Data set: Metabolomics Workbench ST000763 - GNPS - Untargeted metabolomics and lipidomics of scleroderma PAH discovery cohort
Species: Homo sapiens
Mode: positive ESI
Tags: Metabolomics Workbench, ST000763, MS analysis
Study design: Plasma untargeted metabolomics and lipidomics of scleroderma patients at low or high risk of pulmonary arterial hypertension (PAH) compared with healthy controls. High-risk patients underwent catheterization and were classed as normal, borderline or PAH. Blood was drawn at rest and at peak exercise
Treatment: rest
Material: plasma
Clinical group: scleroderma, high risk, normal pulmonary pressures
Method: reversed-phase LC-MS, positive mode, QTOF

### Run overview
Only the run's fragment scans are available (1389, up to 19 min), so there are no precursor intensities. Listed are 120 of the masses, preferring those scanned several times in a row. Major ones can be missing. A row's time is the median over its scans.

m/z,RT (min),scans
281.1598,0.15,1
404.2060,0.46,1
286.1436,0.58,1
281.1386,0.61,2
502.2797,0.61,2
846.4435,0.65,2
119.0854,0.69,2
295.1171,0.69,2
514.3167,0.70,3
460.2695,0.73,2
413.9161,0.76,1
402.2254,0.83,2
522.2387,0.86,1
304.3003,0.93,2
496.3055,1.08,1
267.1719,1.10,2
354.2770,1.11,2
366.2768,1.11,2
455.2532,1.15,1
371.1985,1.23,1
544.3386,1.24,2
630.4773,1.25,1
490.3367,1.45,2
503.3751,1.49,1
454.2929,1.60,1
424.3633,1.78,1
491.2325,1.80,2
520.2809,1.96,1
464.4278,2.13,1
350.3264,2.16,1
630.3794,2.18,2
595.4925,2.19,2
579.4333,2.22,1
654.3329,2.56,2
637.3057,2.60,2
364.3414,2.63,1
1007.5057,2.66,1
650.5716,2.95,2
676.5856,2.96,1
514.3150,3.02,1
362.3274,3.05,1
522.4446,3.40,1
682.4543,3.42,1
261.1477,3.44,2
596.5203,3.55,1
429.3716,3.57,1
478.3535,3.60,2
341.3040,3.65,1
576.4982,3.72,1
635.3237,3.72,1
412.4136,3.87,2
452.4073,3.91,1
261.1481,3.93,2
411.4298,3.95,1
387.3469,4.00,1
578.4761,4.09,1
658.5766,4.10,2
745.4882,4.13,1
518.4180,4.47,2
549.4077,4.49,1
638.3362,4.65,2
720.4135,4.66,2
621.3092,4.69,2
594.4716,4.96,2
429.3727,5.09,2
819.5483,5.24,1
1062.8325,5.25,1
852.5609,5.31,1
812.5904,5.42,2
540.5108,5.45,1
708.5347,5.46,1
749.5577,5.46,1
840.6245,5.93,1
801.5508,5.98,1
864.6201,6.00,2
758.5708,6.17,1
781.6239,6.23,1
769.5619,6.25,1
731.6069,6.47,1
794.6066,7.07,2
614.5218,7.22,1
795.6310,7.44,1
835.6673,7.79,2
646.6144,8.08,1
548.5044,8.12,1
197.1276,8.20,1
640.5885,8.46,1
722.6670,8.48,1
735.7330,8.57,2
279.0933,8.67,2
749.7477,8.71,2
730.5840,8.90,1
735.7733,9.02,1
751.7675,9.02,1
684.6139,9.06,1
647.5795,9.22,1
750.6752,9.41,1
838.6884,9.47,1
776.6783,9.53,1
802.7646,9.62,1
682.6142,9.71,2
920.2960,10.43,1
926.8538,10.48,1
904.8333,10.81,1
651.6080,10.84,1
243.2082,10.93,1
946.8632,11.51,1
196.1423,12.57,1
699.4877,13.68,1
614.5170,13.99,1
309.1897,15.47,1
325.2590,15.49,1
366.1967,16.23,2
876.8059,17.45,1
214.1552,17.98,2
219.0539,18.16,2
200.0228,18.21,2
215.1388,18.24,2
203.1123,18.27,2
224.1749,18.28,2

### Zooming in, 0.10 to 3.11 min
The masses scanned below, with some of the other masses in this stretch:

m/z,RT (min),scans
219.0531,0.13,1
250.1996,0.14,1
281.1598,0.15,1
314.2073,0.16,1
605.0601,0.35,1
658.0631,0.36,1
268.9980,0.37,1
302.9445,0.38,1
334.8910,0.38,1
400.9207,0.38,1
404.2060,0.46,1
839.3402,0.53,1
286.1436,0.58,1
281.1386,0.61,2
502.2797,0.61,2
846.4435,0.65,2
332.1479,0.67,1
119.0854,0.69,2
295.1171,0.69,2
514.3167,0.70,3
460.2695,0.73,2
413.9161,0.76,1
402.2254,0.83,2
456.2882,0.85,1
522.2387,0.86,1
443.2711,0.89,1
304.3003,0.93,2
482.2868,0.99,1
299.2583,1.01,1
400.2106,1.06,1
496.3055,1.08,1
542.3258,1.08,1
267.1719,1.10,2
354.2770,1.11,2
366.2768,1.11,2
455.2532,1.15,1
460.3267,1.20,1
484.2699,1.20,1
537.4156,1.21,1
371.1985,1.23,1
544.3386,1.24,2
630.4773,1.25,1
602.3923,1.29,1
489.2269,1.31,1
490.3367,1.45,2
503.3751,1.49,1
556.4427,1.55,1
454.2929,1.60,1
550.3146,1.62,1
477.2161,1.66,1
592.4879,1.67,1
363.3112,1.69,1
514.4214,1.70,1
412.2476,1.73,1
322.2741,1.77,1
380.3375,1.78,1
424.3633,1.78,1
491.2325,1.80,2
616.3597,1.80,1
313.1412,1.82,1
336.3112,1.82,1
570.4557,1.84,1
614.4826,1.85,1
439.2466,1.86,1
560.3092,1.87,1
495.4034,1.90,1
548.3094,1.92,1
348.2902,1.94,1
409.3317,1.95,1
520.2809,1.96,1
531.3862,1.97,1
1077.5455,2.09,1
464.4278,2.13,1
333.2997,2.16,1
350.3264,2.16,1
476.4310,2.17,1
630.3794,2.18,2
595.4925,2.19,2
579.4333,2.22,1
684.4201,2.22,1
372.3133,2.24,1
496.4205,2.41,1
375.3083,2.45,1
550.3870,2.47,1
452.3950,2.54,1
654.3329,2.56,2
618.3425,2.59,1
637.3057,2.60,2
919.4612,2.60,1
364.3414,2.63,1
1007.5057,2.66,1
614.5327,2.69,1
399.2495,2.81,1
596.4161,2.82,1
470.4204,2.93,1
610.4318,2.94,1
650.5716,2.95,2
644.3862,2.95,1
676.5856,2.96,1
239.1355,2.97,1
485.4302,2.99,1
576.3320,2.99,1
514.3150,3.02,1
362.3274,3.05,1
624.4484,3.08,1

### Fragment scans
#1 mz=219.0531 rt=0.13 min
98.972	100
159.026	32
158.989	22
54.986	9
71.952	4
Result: Best ion formula, uncertain: C9H12KN2O2+. This ion alone may not settle the call.

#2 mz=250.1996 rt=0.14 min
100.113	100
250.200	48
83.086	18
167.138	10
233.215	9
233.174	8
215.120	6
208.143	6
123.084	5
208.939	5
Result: Formula: undetermined. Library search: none.

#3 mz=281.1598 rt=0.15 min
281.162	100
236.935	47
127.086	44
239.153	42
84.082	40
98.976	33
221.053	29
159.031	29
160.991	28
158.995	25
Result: Low-mass fragments fit 84.082 C5H10N+. Often a marker: 84.082 (lysine or pipecolate immonium); isomers are possible. Formula: undetermined. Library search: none.

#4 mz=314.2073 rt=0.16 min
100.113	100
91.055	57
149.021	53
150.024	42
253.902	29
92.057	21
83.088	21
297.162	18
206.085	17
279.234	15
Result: Low-mass fragments fit 100.113 C6H14N+, 91.055 C7H7+. Often a marker: 91.055 (benzyl or tropylium); isomers are possible. Formula: undetermined. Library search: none.

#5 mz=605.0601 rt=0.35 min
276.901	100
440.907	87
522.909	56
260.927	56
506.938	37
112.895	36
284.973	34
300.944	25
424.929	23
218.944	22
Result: Reads as inorganic or metal-containing ion.

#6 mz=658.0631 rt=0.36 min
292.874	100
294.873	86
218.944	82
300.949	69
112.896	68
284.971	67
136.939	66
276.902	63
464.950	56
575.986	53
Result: Reads as inorganic or metal-containing ion.

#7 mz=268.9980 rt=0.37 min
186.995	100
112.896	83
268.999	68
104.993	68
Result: Reads as salt cluster ion (C6H9O6Na4+).

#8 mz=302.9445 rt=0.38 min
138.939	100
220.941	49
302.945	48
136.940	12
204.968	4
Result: Reads as inorganic or metal-containing ion.

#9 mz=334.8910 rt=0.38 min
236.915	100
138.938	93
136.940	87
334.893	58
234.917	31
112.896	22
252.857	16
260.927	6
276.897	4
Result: Reads as inorganic or metal-containing ion.

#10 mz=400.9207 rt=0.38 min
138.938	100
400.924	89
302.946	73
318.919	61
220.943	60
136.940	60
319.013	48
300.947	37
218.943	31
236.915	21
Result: Reads as inorganic or metal-containing ion.

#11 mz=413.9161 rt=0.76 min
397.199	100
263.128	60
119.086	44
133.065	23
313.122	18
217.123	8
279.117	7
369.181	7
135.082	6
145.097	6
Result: Low-mass fragments fit 145.097 C6H13N2O2+, 135.082 C9H11O+, 119.086 C9H11+. Formula: undetermined. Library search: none.

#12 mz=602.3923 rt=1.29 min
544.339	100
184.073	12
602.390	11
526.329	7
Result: Formula: undetermined. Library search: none.

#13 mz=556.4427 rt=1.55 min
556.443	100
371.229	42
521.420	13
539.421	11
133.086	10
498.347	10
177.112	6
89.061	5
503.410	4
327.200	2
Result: [M+NH4]+ of C28H58O9; a weak lead is Octaethylene glycol monododecyl ether, CCCCCCCCCCCCOCCOCCOCCOCCOCCOCCOCCOCCO or something close to it. Likely class: Organooxygen compounds.
Peaks:
- 133.086 C6H13O3+
- 177.112 C8H17O4+
- 327.200 C14H31O8+
- 371.229 C16H35O9+
- 556.443 C28H62NO9+ precursor

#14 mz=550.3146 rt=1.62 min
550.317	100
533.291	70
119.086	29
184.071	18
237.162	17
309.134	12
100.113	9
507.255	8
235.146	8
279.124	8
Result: Neutral losses: NH3 to 533.291. Low-mass fragments fit 119.086 C9H11+, 100.113 C6H14N+. Candidate ion formulas, none certain: C25H48N3O8S+, score 0.09. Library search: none.

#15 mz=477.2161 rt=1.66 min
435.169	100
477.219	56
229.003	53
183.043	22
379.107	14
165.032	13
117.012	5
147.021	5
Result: Best ion formula, uncertain: C22H39O7P2+. Likely class: Benzene and substituted derivatives.
Peaks:
- 147.021 C5H8O3P+
- 165.032 C5H10O4P+
- 229.003 C5H11O6P2+
- 379.107 C15H25O7P2+
- 435.169 C19H33O7P2+
- 477.219 C22H39O7P2+ precursor

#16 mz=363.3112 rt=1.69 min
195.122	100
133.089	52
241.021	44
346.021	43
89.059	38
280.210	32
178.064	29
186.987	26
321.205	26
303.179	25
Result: The ion is C20H43O5+. This scan alone may not settle the call.

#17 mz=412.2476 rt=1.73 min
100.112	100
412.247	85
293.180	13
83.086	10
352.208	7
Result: Low-mass fragments fit 100.112 C6H14N+, 83.086 C6H11+. Formula: undetermined. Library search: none.

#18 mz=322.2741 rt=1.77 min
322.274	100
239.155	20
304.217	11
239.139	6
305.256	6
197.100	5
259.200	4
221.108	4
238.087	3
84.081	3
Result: Best ion formula, uncertain: C20H36NO2+.

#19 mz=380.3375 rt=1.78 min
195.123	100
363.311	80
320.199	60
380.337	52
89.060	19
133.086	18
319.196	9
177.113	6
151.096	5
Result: [M+NH4]+ of C20H42O5; probably 3,6,9,12-Tetraoxatetracosan-1-ol, CCCCCCCCCCCCOCCOCCOCCOCCO or a near isomer. Likely class: Organooxygen compounds.
Peaks:
- 151.096 C6H15O4+
- 195.123 C8H19O5+
- 363.311 C20H43O5+
- 380.337 C20H46NO5+ precursor

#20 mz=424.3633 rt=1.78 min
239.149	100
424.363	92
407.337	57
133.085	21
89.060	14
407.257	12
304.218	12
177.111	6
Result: [M+NH4]+ of C22H46O6; probably Laureth-5, CCCCCCCCCCCCOCCOCCOCCOCCOCCO or a near isomer. Likely class: Organooxygen compounds. This scan alone may not settle the call.
Peaks:
- 239.149 C10H23O6+
- 407.337 C22H47O6+
- 424.363 C22H50NO6+ precursor

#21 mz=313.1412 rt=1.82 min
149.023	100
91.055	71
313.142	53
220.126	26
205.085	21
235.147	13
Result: Low-mass fragments fit 91.055 C7H7+. Often a marker: 91.055 (benzyl or tropylium); isomers are possible. Candidate ion formulas, none certain: C17H22NaO4+, score 0.10. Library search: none.

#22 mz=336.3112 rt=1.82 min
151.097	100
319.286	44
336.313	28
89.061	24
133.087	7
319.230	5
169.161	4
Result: [M+NH4]+ of C18H38O4; probably Triethylene Glycol Monododecyl Ether, CCCCCCCCCCCCOCCOCCOCCO or a near isomer. Likely class: Organooxygen compounds.
Peaks:
- 151.097 C6H15O4+
- 319.286 C18H39O4+
- 336.313 C18H42NO4+ precursor

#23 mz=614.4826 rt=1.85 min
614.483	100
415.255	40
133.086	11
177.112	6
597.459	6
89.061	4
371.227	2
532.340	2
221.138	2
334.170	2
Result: Ion C31H68NO10+, likely [M+NH4]+ of C31H64O10; structure open.
Ranked candidates for C31H64O10 [M+NH4]+:
- CCCCCCCCCCCCCOCCOCCOCCOCCOCCOCCOCCOCCOCCO, p=5%
- CCCCCCCC(CCCCC)OCCOCCOCCOCCOCCOCCOCCOCCOCCO, p=5%
- CCCCCCCCCCCC(C)OCCOCCOCCOCCOCCOCCOCCOCCOCCO (in silico), p=3%
- none of these, p=87%
Peaks:
- 89.061 C4H9O2+
- 133.086 C6H13O3+
- 177.112 C8H17O4+
- 221.138 C10H21O5+
- 371.227 C16H35O9+
- 415.255 C18H39O10+
- 597.459 C31H65O10+
- 614.483 C31H68NO10+ precursor

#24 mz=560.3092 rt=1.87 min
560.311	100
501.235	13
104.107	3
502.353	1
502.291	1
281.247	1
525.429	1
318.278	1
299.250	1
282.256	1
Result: Best ion formula, uncertain: C26H52KNO7P+. This scan alone may not settle the call.

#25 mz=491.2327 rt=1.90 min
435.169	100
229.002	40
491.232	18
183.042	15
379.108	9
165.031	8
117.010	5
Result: Best ion formula, uncertain: C23H41O7P2+. Likely class: Benzene and substituted derivatives.
Peaks:
- 165.031 C5H10O4P+
- 229.002 C5H11O6P2+
- 379.108 C15H25O7P2+
- 435.169 C19H33O7P2+
- 491.232 C23H41O7P2+ precursor

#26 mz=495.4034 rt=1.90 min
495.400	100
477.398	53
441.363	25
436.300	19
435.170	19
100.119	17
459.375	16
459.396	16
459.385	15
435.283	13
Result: Formula: undetermined. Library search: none.

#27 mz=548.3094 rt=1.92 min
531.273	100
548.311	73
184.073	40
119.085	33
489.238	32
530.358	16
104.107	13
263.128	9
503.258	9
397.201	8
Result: Neutral losses: C3H9N to 489.238. Low-mass fragments fit 119.085 C9H11+, 104.107 C5H14NO+. Formula: undetermined. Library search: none.

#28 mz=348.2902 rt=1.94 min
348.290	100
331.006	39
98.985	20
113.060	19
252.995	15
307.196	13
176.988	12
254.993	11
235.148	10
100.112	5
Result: The ion is C22H38NO2+. This scan alone may not settle the call. Much of the strong signal is not assigned to this ion.

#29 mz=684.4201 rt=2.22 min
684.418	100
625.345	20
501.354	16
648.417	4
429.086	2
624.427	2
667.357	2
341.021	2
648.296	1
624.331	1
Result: Best ion formula, uncertain: C36H59N3NaO8+.
Peaks:
- 625.345 C33H50N2NaO8+
- 684.418 C36H59N3NaO8+ precursor

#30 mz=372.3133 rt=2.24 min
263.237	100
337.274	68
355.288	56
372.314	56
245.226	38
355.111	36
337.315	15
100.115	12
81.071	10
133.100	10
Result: Best ion formula, uncertain: C21H42NO4+. This scan alone may not settle the call.
Peaks:
- 81.071 C6H9+
- 245.226 C18H29+
- 263.237 C18H31O+
- 337.274 C21H37O3+
- 372.314 C21H42NO4+ precursor

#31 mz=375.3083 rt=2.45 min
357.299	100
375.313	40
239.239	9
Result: Ion C21H43O5+, likely [M+H]+ of C21H42O5; structure open.
Ranked candidates for C21H42O5 [M+H]+:
- [3-hydroxy-2,2-bis(hydroxymethyl)propyl] hexadecanoate, CCCCCCCCCCCCCCCC(=O)OCC(CO)(CO)CO, p=20%
- none of these, p=80%
Peaks:
- 357.299 C21H41O4+
- 375.313 C21H43O5+ precursor

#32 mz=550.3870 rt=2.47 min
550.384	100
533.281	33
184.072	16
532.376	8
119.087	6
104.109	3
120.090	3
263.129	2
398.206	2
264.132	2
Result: LPC 20:1, C28H56NO7P, [M+H]+; lysophosphatidylcholine by its class-specific fragments.
Peaks:
- 263.129 C15H19O4+
- 532.376 C28H55NO6P+
- 550.384 C28H57NO7P+ precursor

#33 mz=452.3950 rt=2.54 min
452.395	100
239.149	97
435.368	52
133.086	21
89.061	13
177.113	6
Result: Ion C24H54NO6+, likely [M+NH4]+ of C24H50O6; structure open. Likely class: Organooxygen compounds.
Ranked candidates for C24H50O6 [M+NH4]+:
- CCCCCCCCCCCCCCOCCOCCOCCOCCOCCO, p=43%
- CCCCCCCCCCCCC(C)OCCOCCOCCOCCOCCO (in silico), p=5%
- none of these, p=52%
Peaks:
- 239.149 C10H23O6+
- 435.368 C24H51O6+
- 452.395 C24H54NO6+ precursor

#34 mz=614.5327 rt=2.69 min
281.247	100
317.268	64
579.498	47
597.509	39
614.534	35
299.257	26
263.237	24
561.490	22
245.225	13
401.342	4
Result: Ion C36H72NO6+, likely [M+NH4]+ of C36H68O6; structure open.
Peaks:
- 245.225 C18H29+
- 263.237 C18H31O+
- 281.247 C18H33O2+
- 299.257 C18H35O3+
- 317.268 C18H37O4+
- 561.490 C36H65O4+
- 579.498 C36H67O5+
- 597.509 C36H69O6+
- 614.534 C36H72NO6+ precursor

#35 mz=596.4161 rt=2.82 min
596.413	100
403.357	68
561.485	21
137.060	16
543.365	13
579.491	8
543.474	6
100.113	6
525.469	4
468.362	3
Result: Ion C33H58NO8+, likely [M+NH4]+ of C33H54O8; structure open.
Peaks:
- 137.060 C8H9O2+
- 403.357 C27H47O2+
- 596.413 C33H58NO8+ precursor

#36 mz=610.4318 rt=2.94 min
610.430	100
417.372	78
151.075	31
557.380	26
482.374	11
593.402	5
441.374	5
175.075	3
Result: Ion C34H60NO8+, likely [M+NH4]+ of C34H56O8; structure open. Likely class: Prenol lipids.
Ranked candidates for C34H56O8 [M+NH4]+:
- Cc1c(OC2OC(C(=O)O)C(O)C(O)C2O)cc2c(c1C)OC(C)(CCCC(C)CCCC(C)CCCC(C)C)CC2 (in silico), p=19%
- none of these, p=81%
Peaks:
- 151.075 C9H11O2+
- 417.372 C28H49O2+
- 441.374 C30H49O2+
- 482.374 C32H50O3+•
- 610.430 C34H60NO8+ precursor

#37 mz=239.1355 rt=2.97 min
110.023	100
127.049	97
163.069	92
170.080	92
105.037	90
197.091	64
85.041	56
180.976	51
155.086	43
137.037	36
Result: Formula: undetermined. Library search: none.

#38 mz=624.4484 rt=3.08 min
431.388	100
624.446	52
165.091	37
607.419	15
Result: Ion C35H62NO8+, likely [M+NH4]+ of C35H58O8; structure open. Likely class: Prenol lipids.
Ranked candidates for C35H58O8 [M+NH4]+:
- Cc1c(C)c2c(c(C)c1OC1OC(C(=O)O)C(O)C(O)C1O)CCC(C)(CCCC(C)CCCC(C)CCCC(C)C)O2 (in silico), p=23%
- none of these, p=77%
Peaks:
- 165.091 C10H13O2+
- 431.388 C29H51O2+
- 607.419 C35H59O8+
- 624.446 C35H62NO8+ precursor

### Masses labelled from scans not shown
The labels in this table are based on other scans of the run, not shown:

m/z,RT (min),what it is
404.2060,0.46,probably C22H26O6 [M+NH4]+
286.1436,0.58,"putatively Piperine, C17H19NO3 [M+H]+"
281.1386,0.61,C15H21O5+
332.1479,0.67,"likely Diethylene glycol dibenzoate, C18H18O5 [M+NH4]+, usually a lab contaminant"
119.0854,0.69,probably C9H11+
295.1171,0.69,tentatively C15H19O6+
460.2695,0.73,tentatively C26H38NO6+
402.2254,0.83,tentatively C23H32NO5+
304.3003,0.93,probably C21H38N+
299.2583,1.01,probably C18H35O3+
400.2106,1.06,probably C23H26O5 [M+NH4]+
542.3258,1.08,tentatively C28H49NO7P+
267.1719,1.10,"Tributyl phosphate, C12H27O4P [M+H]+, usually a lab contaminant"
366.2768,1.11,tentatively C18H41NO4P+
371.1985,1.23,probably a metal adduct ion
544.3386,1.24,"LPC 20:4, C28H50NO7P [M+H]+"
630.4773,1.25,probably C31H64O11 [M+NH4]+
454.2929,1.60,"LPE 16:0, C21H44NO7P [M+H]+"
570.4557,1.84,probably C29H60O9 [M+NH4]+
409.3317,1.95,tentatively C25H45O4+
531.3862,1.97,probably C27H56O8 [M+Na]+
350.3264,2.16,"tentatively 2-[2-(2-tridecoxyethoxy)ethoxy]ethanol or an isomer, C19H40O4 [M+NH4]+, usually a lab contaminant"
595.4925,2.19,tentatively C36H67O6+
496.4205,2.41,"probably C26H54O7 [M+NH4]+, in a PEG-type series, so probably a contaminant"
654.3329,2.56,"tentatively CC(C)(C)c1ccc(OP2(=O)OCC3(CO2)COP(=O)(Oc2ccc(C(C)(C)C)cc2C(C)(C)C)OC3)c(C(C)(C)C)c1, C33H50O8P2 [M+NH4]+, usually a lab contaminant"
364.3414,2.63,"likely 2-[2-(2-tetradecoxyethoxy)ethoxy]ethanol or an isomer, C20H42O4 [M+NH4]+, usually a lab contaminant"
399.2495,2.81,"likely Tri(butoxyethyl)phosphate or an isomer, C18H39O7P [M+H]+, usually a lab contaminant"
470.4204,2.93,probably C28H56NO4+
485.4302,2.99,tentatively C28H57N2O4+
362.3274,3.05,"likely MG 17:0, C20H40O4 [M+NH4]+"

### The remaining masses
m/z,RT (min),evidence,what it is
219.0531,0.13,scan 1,tentatively C9H12KN2O2+
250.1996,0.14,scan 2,not assigned
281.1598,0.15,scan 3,not assigned
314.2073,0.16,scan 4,not assigned
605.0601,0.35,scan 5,probably an inorganic or metal-containing ion
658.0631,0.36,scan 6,probably an inorganic or metal-containing ion
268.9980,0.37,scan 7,probably a salt cluster ion
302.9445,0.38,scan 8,probably an inorganic or metal-containing ion
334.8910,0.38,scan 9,probably an inorganic or metal-containing ion
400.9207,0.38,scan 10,probably an inorganic or metal-containing ion
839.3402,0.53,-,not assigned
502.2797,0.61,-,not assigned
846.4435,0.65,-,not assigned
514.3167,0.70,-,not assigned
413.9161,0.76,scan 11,not assigned
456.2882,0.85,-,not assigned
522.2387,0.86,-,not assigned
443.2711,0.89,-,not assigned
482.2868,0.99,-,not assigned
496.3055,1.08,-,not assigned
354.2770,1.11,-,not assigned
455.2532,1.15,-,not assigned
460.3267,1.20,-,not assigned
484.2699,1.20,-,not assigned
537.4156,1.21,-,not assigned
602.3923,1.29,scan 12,not assigned
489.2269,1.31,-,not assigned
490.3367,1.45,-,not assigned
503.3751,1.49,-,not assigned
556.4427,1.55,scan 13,"tentatively Octaethylene glycol monododecyl ether or an isomer, C28H58O9 [M+NH4]+, usually a lab contaminant"
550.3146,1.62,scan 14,not assigned
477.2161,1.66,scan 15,tentatively C22H39O7P2+
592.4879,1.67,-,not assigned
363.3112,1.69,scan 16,probably C20H43O5+
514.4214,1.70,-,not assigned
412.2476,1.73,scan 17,not assigned
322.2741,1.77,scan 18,tentatively C20H36NO2+
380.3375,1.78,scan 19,"likely 3,6,9,12-Tetraoxatetracosan-1-ol or an isomer, C20H42O5 [M+NH4]+, usually a lab contaminant"
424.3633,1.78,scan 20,"likely Laureth-5 or an isomer, C22H46O6 [M+NH4]+, usually a lab contaminant"
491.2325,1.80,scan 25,tentatively C23H41O7P2+
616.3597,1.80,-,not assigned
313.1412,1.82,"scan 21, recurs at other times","not assigned (perhaps background, or a peak's tail)"
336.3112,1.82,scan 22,"likely Triethylene Glycol Monododecyl Ether or an isomer, C18H38O4 [M+NH4]+, usually a lab contaminant"
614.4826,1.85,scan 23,probably C31H64O10 [M+NH4]+
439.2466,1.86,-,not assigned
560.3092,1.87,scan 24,tentatively C26H52KNO7P+
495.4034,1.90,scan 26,not assigned
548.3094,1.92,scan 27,not assigned
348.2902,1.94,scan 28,probably C22H38NO2+ (the spectrum may be mixed)
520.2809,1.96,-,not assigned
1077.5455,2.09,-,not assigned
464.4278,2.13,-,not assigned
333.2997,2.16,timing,"probably [M+H]+ of the molecule that gives 350.3264 (tentatively 2-[2-(2-tridecoxyethoxy)ethoxy]ethanol or an isomer), usually a lab contaminant"
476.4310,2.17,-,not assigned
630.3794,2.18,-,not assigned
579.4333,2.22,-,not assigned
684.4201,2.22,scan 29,tentatively C36H59N3NaO8+
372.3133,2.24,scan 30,tentatively C21H42NO4+
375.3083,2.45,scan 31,probably C21H42O5 [M+H]+
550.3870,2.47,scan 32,"LPC 20:1, C28H56NO7P [M+H]+"
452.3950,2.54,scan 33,"probably C24H50O6 [M+NH4]+, in a PEG-type series, so probably a contaminant"
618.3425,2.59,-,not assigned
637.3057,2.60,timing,"probably [M+H]+ of the molecule that gives 654.3329 (C33H50O8P2), usually a lab contaminant"
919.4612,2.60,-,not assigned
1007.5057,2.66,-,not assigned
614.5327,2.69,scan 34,probably C36H68O6 [M+NH4]+
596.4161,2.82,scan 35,probably C33H54O8 [M+NH4]+
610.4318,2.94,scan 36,probably C34H56O8 [M+NH4]+
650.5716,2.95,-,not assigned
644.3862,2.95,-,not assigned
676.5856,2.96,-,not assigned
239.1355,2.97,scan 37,not assigned
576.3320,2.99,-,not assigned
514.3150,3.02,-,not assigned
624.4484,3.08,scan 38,probably C35H58O8 [M+NH4]+

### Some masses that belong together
- At 2.16 min, 2 masses probably come from one molecule, tentatively 2-[2-(2-tridecoxyethoxy)ethoxy]ethanol or an isomer (C19H40O4), usually a lab contaminant: 350.3264 [M+NH4]+ and 333.2997 [M+H]+.
- At 2.56 min, 2 masses probably come from one molecule, tentatively CC(C)(C)c1ccc(OP2(=O)OCC3(CO2)COP(=O)(Oc2ccc(C(C)(C)C)cc2C(C)(C)C)OC3)c(C(C)(C)C)c1 (C33H50O8P2), usually a lab contaminant: 654.3329 [M+NH4]+ and 637.3057 [M+H]+.